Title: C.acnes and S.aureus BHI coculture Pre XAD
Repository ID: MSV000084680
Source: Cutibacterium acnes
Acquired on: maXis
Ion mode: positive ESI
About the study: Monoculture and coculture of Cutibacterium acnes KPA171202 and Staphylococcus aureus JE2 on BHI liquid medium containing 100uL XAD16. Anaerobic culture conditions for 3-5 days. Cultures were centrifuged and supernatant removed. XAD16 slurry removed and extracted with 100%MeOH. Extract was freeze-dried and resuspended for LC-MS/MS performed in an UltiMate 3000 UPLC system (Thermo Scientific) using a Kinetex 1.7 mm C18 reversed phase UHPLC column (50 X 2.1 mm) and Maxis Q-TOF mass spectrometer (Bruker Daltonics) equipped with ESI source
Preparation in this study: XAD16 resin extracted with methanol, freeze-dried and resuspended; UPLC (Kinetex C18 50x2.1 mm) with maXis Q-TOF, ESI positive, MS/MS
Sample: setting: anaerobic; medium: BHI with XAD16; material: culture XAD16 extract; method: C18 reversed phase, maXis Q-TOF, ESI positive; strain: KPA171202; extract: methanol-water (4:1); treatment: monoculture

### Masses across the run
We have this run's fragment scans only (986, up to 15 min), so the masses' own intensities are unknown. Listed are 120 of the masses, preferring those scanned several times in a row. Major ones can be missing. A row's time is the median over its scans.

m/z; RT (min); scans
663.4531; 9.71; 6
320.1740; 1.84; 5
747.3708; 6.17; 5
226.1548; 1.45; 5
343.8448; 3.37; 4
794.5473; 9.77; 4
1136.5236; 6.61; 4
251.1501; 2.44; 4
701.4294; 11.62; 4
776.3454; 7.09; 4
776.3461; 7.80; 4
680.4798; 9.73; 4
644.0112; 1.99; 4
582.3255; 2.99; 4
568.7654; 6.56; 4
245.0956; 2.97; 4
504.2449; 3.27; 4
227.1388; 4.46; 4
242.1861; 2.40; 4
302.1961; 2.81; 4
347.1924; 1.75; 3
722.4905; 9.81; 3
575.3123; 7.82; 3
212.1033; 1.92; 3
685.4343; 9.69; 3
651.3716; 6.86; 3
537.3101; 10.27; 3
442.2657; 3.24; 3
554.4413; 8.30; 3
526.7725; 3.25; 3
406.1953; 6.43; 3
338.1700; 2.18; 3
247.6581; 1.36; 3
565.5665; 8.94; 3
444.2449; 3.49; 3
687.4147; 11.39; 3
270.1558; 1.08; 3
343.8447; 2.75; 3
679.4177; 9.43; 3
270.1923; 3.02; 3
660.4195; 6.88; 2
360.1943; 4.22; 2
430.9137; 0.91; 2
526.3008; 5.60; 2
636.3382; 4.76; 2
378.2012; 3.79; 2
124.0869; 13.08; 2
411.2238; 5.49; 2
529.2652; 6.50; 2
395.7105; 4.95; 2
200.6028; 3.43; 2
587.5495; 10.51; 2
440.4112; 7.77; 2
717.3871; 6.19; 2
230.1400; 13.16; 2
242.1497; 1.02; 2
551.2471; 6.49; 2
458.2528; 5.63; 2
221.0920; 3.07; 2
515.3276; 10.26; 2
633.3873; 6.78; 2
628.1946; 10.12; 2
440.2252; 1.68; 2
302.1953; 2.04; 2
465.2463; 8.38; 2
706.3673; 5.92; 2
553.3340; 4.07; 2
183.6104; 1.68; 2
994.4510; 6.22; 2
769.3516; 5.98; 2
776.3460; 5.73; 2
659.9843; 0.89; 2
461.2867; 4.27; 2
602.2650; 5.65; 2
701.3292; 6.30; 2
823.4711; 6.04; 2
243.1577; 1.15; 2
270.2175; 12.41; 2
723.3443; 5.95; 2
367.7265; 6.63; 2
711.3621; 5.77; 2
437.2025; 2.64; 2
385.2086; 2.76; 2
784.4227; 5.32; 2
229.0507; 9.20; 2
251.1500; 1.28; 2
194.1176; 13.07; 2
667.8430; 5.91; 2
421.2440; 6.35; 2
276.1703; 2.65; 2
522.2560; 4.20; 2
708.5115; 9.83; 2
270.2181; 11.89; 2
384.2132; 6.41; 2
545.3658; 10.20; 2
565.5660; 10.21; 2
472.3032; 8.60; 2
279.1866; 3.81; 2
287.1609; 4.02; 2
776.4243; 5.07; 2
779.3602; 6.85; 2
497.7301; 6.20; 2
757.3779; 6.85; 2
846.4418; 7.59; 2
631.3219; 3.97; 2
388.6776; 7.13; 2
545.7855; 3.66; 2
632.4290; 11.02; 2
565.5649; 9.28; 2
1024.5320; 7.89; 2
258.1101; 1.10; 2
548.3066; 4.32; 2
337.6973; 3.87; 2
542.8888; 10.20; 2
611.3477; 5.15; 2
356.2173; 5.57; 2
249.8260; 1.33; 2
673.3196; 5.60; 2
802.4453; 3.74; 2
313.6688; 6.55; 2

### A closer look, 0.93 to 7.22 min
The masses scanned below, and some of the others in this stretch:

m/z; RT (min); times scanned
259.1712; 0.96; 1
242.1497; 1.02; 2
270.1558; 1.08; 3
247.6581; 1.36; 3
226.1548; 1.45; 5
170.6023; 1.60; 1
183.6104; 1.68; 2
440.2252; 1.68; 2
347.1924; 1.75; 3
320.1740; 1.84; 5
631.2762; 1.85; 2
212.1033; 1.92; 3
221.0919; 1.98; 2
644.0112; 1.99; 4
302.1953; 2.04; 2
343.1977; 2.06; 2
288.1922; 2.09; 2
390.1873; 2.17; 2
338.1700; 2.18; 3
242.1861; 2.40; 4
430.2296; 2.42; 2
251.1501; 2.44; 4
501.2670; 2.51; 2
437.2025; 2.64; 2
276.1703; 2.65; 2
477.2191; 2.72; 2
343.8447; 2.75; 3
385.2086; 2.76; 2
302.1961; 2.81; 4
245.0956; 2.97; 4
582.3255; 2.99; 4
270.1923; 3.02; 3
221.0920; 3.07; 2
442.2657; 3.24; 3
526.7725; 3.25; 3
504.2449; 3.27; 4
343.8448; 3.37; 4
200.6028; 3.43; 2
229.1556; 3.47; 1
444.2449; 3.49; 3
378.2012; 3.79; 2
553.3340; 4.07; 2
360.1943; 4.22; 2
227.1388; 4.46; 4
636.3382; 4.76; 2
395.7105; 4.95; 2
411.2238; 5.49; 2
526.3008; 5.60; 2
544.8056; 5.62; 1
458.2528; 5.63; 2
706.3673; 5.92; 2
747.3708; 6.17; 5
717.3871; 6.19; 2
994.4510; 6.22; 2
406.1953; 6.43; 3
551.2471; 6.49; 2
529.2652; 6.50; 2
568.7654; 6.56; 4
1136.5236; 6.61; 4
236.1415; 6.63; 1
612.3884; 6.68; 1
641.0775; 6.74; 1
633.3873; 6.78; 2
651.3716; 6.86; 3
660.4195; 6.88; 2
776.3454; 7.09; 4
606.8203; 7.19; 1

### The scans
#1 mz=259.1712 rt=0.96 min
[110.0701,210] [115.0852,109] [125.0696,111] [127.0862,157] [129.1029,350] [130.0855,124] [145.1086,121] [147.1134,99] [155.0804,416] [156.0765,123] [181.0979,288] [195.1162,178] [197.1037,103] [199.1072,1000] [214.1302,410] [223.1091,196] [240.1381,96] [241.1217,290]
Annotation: Unknown.

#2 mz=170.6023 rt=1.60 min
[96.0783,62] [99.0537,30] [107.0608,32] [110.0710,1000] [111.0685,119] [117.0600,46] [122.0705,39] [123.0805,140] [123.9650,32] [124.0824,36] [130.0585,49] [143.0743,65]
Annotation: Unassigned.

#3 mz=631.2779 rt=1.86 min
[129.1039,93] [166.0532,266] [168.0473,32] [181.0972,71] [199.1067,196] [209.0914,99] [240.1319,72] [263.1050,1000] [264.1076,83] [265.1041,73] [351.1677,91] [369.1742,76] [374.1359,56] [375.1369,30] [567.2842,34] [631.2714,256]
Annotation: Ion C26H43N6O10S+, likely [M+H]+ of C26H42N6O10S; structure open. Likely class: Polypeptides.
Peak assignments: 166.0532 C5H12NO3S+; 181.0972 C9H13N2O2+; 199.1067 C9H15N2O3+; 209.0914 C10H13N2O3+; 369.1742 C15H29O10+; 631.2714 precursor
Structure candidates for C26H42N6O10S [M+H]+, most likely first: CS(=O)CCC(NC(=O)C1CCCN1C(=O)C(CCC(=O)O)NC(=O)C(CCCCN)NC(=O)C1CCC(=O)N1)C(=O)O (in silico), p=0.23; something else, p=0.77

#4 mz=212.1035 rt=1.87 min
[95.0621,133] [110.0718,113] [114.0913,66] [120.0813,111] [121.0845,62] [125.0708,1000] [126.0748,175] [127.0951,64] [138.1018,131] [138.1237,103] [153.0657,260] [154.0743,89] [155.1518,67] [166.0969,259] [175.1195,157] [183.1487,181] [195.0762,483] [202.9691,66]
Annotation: Ion C9H14N3O3+, likely [M+H]+ of C9H13N3O3; structure open. Likely class: Carboxylic acids and derivatives.
Peak assignments: 110.0718 C5H8N3+; 114.0913 C6H12NO+ loss of C3H2N2O2; 120.0813 C8H10N+ loss of CH4N2O3; 125.0708 C6H9N2O+ loss of C3H5NO2; 138.1018 C7H12N3+ loss of C2H2O3; 153.0657 C7H9N2O2+ loss of C2H5NO; 166.0969 C8H12N3O+ loss of CH2O2; 195.0762 C9H11N2O3+ loss of NH3

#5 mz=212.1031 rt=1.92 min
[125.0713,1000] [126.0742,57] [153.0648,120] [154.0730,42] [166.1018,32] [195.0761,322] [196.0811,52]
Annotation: Ion C9H14N3O3+, likely [M+H]+ of C9H13N3O3; structure open. Likely class: Carboxylic acids and derivatives.
Peak assignments: 125.0713 C6H9N2O+ loss of C3H5NO2; 153.0648 C7H9N2O2+ loss of C2H5NO; 195.0761 C9H11N2O3+ loss of NH3
Structure candidates for C9H13N3O3 [M+H]+, most likely first: NC(=O)CC1NC(=O)C2CCCN2C1=O (in silico), p=0.06; 2-amino-3-(4,6-dimethyl-2-oxopyrimidin-1-yl)propanoic acid, Cc1cc(C)n(CC(N)C(=O)O)c(=O)n1, p=0.04; something else, p=0.90

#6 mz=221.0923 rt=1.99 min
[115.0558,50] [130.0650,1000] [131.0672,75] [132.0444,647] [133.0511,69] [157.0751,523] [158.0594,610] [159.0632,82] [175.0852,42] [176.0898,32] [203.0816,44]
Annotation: Ion C11H13N2O3+, likely [M+H]+ of C11H12N2O3; structure open. Likely class: Indoles and derivatives.
Peak assignments: 130.0650 C9H8N+ loss of C2H5NO3; 132.0444 C8H6NO+ loss of C3H7NO2; 157.0751 C10H9N2+ loss of CH2O2 + H2O; 158.0594 C10H8NO+ loss of CH5NO2; 203.0816 C11H11N2O2+ loss of H2O
Structure candidates for C11H12N2O3 [M+H]+, most likely first: Oxindolylalanine, NC(CC1C(=O)Nc2ccccc21)C(=O)O, p=0.25; 2-amino-3-(3-hydroxyindol-3-yl)propanoic acid, NC(CC1(O)C=Nc2ccccc21)C(=O)O, p=0.05; 2-(3-amino-2-oxo-3,4-dihydro-1H-quinolin-4-yl)acetic acid, NC1C(=O)Nc2ccccc2C1CC(=O)O, p=0.04; NC1CC2(O)C(O)c3ccccc3N2C1=O (in silico), p=0.03; something else, p=0.63

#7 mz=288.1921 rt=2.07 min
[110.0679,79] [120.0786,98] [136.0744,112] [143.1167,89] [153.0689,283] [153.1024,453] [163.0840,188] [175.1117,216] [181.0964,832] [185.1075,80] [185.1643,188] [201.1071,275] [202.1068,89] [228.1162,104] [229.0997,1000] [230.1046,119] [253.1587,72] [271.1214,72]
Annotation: Fragments with one fitting formula: 153.1024 C8H13N2O+.

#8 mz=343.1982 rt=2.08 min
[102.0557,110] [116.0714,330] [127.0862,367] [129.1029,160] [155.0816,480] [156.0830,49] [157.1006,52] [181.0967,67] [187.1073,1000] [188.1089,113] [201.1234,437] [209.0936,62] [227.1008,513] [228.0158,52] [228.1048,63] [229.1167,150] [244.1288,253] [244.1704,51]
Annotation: Ion C15H27N4O5+, likely [M+H]+ of C15H26N4O5; structure open. Likely class: Polypeptides.
Peak assignments: 102.0557 C4H8NO2+; 116.0714 C5H10NO2+; 127.0862 C6H11N2O+; 129.1029 C6H13N2O+; 155.0816 C7H11N2O2+; 157.1006 C12H13+; 181.0967 C9H13N2O2+; 187.1073 C8H15N2O3+; 201.1234 C9H17N2O3+; 244.1288 C10H18N3O4+ loss of C5H9NO
Structure candidates for C15H26N4O5 [M+H]+, most likely first: CC(NC(=O)C1CCCN1C(=O)CNC(=O)C(N)C(C)C)C(=O)O (in silico), p=0.12; something else, p=0.88

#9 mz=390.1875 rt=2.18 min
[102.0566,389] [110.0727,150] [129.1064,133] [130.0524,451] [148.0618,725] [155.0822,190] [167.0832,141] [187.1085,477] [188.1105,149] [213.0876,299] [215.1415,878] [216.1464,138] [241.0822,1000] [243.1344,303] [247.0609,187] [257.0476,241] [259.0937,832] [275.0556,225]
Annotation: Ion C16H28N3O8+, likely [M+H]+ of C16H27N3O8; structure open. Likely class: Polypeptides.
Peak assignments: 130.0524 C8H6N2+•; 155.0822 C7H11N2O2+; 213.0876 C9H13N2O4+; 215.1415 C13H17N3+•; 241.0822 C10H13N2O5+; 243.1344 C11H19N2O4+
Structure candidates for C16H27N3O8 [M+H]+, most likely first: Ile-Glu-Glu, CCC(C)C(N)C(=O)NC(CCC(=O)O)C(=O)NC(CCC(=O)O)C(=O)O, p=0.08; Leu-Glu-Glu, CC(C)CC(N)C(=O)NC(CCC(=O)O)C(=O)NC(CCC(=O)O)C(=O)O, p=0.08; something else, p=0.84

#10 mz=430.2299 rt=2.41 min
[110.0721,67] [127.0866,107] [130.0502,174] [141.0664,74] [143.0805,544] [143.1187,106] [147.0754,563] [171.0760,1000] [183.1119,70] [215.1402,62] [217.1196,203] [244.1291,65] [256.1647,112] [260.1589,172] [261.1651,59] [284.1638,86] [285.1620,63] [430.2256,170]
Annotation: Ion C18H32N5O7+, likely [M+H]+ of C18H31N5O7; structure open.
Peak assignments: 127.0866 C6H11N2O+; 130.0502 C5H8NO3+; 141.0664 C6H9N2O2+; 143.0805 C6H11N2O2+; 147.0754 C5H11N2O3+; 171.0760 C7H11N2O3+; 183.1119 C9H15N2O2+; 244.1291 C10H18N3O4+; 256.1647 C12H22N3O3+; 430.2256 precursor

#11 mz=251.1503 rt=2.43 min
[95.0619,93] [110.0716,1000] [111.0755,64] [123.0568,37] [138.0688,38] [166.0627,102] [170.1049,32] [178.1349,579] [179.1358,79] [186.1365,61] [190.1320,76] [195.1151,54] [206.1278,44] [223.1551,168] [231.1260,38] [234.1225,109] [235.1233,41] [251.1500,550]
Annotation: Composition C12H19N4O2+; not identified further. Likely class: Carboxylic acids and derivatives.
Peak assignments: 110.0716 C5H8N3+; 206.1278 C11H16N3O+ loss of CH3NO; 223.1551 C11H19N4O+ loss of CO; 234.1225 C12H16N3O2+ loss of NH3; 251.1500 precursor
Structure candidates for C12H18N4O2 [M+H]+, most likely first: Cyclo(histidyl-leucyl), CC(C)CC1NC(=O)C(Cc2cnc[nH]2)NC1=O, p=0.10; something else, p=0.90

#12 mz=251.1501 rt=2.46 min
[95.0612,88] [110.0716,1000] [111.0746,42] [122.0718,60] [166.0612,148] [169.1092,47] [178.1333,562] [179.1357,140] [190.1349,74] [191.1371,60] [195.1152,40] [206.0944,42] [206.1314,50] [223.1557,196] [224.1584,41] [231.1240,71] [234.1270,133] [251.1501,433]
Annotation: Composition C12H19N4O2+; not identified further. Likely class: Carboxylic acids and derivatives.
Peak assignments: 110.0716 C5H8N3+; 122.0718 C6H8N3+; 166.0612 C7H8N3O2+ loss of C5H11N; 178.1333 C10H16N3+ loss of C2H3NO2; 223.1557 C11H19N4O+ loss of CO; 251.1501 precursor
Structure candidates for C12H18N4O2 [M+H]+, most likely first: Cyclo(histidyl-leucyl), CC(C)CC1NC(=O)C(Cc2cnc[nH]2)NC1=O, p=0.10; something else, p=0.90

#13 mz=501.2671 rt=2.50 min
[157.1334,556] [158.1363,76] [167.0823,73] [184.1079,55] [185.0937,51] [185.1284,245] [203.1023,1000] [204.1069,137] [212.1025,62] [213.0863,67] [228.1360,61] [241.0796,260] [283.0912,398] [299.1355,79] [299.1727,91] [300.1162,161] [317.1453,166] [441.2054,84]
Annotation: Ion C21H37N6O8+, likely [M+H]+ of C21H36N6O8; structure open. Likely class: Polypeptides.
Peak assignments: 157.1334 C8H17N2O+; 184.1079 C8H14N3O2+; 185.1284 C9H17N2O2+; 203.1023 C8H15N2O4+; 212.1025 C9H14N3O3+; 213.0863 C9H13N2O4+; 283.0912 C12H15N2O6+; 300.1162 C10H16N6O5+•; 317.1453 C12H21N4O6+
Structure candidates for C21H36N6O8 [M+H]+, most likely first: CC(C)CC(NC(=O)C(C)N)C(=O)NC(CC(N)=O)C(=O)N1CCCC1C(=O)NC(CO)C(=O)O (in silico), p=0.07; CCC(C)C(NC(=O)C(C)N)C(=O)NC(CC(N)=O)C(=O)N1CCCC1C(=O)NC(CO)C(=O)O (in silico), p=0.04; something else, p=0.89

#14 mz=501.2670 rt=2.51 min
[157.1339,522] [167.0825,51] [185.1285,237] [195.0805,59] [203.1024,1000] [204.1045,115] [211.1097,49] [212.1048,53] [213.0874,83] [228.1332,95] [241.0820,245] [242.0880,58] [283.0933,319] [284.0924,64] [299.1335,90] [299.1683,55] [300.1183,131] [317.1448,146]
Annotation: Ion C21H37N6O8+, likely [M+H]+ of C21H36N6O8; structure open. Likely class: Polypeptides.
Peak assignments: 157.1339 C8H17N2O+; 185.1285 C9H17N2O2+; 195.0805 C14H11O+; 203.1024 C8H15N2O4+; 228.1332 C10H18N3O3+; 299.1335 C12H19N4O5+; 300.1183 C12H18N3O6+; 317.1448 C12H21N4O6+
Structure candidates for C21H36N6O8 [M+H]+, most likely first: CC(C)CC(NC(=O)C(C)N)C(=O)NC(CC(N)=O)C(=O)N1CCCC1C(=O)NC(CO)C(=O)O (in silico), p=0.07; CCC(C)C(NC(=O)C(C)N)C(=O)NC(CC(N)=O)C(=O)N1CCCC1C(=O)NC(CO)C(=O)O (in silico), p=0.04; something else, p=0.89

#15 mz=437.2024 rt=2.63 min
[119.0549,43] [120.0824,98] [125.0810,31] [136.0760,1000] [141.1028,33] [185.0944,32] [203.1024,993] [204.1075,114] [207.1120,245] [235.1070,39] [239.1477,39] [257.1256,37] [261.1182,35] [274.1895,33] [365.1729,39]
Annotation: Ion C20H29N4O7+, likely [M+H]+ of C20H28N4O7; structure open.
Peak assignments: 136.0760 C8H10NO+; 203.1024 C8H15N2O4+; 207.1120 C11H15N2O2+
Structure candidates for C20H28N4O7 [M+H]+, most likely first: CC(N)C(=O)NC(Cc1ccc(O)cc1)C(=O)N1CCCC1C(=O)NC(CO)C(=O)O (in silico), p=0.21; something else, p=0.79

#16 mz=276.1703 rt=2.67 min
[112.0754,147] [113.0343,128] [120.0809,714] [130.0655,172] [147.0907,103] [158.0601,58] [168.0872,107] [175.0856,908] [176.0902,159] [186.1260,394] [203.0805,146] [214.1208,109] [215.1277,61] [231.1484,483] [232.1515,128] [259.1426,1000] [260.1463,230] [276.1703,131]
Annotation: Composition C15H22N3O2+; not identified further. Likely class: Carboxylic acids and derivatives.
Peak assignments: 112.0754 C6H10NO+; 113.0343 C4H5N2O2+; 120.0809 C8H10N+; 130.0655 C9H8N+; 147.0907 C9H11N2+; 158.0601 C10H8NO+; 175.0856 C10H11N2O+; 203.0805 C11H11N2O2+ loss of C4H11N; 231.1484 C14H19N2O+ loss of CH3NO; 276.1703 precursor
Structure candidates for C15H21N3O2 [M+H]+, most likely first: 3-(4-aminobutyl)-6-benzylpiperazine-2,5-dione, NCCCCC1NC(=O)C(Cc2ccccc2)NC1=O, p=0.18; CC(C)(N)CC1NC(=O)C(Cc2ccccc2)NC1=O (in silico), p=0.03; something else, p=0.79

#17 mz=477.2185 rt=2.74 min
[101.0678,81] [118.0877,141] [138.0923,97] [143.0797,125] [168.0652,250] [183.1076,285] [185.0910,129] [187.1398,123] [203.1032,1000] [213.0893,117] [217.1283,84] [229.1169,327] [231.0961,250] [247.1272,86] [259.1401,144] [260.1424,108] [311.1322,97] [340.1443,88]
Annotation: Ion formula probably C19H33N4O10+.
Peak assignments: 168.0652 C8H10NO3+; 183.1076 C4H15N4O4+; 185.0910 C8H13N2O3+; 203.1032 C8H15N2O4+; 213.0893 C12H11N3O+•; 217.1283 C8H17N4O3+; 259.1401 C10H19N4O4+
Structure candidates for C19H32N4O10 [M+H]+, most likely first: CC(C)C(NC(=O)C(CCC(=O)O)NC(=O)C(CCC(=O)O)NC(=O)C(N)C(C)O)C(=O)O (in silico), p=0.08; O=C(O)CCC(C(=O)O)N1CCN(CC(=O)O)CCN(CC(=O)O)CCN(CC(=O)O)CC1, p=0.04; something else, p=0.88

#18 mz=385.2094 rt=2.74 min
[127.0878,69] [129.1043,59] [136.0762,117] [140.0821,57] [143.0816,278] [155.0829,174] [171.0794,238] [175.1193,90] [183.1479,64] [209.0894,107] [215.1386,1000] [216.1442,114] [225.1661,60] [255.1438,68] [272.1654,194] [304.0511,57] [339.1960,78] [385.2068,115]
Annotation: Ion formula probably C17H29N4O6+. A better scan would help confirm this.
Peak assignments: 136.0762 C8H10NO+; 140.0821 C6H10N3O+; 143.0816 C6H11N2O2+; 171.0794 C12H11O+; 175.1193 C6H15N4O2+; 183.1479 C10H19N2O+; 215.1386 C10H19N2O3+; 255.1438 C11H19N4O3+; 385.2068 precursor

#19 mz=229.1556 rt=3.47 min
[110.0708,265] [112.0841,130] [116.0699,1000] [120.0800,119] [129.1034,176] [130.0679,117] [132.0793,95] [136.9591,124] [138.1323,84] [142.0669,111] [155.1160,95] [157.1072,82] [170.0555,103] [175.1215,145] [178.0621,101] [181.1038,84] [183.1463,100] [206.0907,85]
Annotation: Fragments with one fitting formula: 116.0699 C5H10NO2+.

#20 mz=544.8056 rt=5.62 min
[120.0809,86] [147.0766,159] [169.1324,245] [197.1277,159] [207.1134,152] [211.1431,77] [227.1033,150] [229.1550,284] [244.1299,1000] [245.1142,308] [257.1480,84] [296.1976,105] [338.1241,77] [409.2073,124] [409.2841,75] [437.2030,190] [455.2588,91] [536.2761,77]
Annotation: Fragments with one fitting formula: 147.0766 C5H11N2O3+, 120.0809 C8H10N+.

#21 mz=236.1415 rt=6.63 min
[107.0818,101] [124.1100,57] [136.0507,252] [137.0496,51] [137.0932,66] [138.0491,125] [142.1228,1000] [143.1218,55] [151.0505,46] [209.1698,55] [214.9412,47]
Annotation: Fragments with one fitting formula: 142.1228 C8H16NO+, 107.0818 C3H11N2O2+.

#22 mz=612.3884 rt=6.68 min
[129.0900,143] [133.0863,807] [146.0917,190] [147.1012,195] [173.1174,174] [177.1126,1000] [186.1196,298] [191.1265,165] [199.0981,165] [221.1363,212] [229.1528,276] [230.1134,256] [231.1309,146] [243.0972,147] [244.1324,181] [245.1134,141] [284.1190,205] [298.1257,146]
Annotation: Fragments with one fitting formula: 173.1174 C9H17O3+, 147.1012 C7H15O3+, 146.0917 C5H12N3O2+.

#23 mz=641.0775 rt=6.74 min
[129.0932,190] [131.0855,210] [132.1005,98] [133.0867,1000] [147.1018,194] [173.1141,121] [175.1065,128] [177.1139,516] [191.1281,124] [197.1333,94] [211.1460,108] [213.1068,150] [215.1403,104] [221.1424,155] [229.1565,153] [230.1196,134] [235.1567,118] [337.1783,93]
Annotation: Fragments with one fitting formula: 147.1018 C7H15O3+, 131.0855 C10H11+.

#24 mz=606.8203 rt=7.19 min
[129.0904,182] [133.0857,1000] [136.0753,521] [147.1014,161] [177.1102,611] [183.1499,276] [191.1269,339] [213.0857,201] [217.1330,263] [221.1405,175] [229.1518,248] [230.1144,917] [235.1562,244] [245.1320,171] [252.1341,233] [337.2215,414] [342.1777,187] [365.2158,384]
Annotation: Fragments with one fitting formula: 147.1014 C7H15O3+, 136.0753 C8H10NO+, 133.0857 C6H13O3+, 129.0904 C7H13O2+.

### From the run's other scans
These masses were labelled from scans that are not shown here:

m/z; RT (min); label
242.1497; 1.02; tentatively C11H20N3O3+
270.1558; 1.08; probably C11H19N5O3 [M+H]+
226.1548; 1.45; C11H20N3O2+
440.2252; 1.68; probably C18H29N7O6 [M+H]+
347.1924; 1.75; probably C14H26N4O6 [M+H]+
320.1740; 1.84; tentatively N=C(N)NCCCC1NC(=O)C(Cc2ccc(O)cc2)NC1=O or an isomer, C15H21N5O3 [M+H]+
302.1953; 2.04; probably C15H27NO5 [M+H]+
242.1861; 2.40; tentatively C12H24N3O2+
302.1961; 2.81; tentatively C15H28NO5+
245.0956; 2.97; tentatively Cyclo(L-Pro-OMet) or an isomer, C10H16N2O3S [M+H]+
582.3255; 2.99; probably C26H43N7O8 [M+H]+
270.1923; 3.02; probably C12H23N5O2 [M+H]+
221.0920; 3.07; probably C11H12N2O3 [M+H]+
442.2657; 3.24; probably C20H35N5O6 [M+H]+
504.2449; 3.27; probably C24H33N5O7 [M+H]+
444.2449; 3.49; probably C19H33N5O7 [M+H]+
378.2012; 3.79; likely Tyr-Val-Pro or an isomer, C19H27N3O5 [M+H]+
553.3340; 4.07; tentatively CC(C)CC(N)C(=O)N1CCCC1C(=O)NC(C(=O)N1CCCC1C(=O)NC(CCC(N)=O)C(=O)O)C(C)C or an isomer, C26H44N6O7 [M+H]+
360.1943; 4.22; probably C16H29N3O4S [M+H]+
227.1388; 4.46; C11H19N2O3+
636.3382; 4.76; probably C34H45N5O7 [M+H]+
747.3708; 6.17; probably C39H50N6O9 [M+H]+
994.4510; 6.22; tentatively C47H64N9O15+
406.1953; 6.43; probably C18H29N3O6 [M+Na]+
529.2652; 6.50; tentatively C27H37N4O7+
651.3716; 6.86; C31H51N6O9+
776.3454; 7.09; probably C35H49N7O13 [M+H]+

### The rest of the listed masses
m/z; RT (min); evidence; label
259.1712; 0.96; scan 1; unassigned
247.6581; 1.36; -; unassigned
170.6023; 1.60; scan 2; unassigned
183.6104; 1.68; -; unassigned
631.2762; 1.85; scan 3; probably C26H42N6O10S [M+H]+
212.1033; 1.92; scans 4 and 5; probably C9H13N3O3 [M+H]+
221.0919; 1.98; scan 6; probably C11H12N2O3 [M+H]+
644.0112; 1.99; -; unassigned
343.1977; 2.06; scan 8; probably C15H26N4O5 [M+H]+
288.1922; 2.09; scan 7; unassigned
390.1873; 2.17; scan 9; probably C16H27N3O8 [M+H]+
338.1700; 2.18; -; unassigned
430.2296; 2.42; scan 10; probably C18H31N5O7 [M+H]+
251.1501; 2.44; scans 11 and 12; C12H19N4O2+
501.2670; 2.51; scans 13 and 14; probably C21H36N6O8 [M+H]+
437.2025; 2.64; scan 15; probably C20H28N4O7 [M+H]+
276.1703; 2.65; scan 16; C15H22N3O2+
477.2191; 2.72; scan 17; tentatively C19H33N4O10+
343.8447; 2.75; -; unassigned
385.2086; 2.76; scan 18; tentatively C17H29N4O6+
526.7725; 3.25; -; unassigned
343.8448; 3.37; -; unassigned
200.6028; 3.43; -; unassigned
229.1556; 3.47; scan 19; unassigned
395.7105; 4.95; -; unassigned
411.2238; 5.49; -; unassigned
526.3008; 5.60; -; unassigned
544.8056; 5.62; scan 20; unassigned
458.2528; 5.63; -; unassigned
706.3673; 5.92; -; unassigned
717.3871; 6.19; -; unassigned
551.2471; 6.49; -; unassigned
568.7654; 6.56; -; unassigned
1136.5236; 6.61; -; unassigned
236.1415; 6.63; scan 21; unassigned
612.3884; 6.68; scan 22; unassigned
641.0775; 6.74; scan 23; unassigned
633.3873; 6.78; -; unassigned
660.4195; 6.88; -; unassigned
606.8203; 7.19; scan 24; unassigned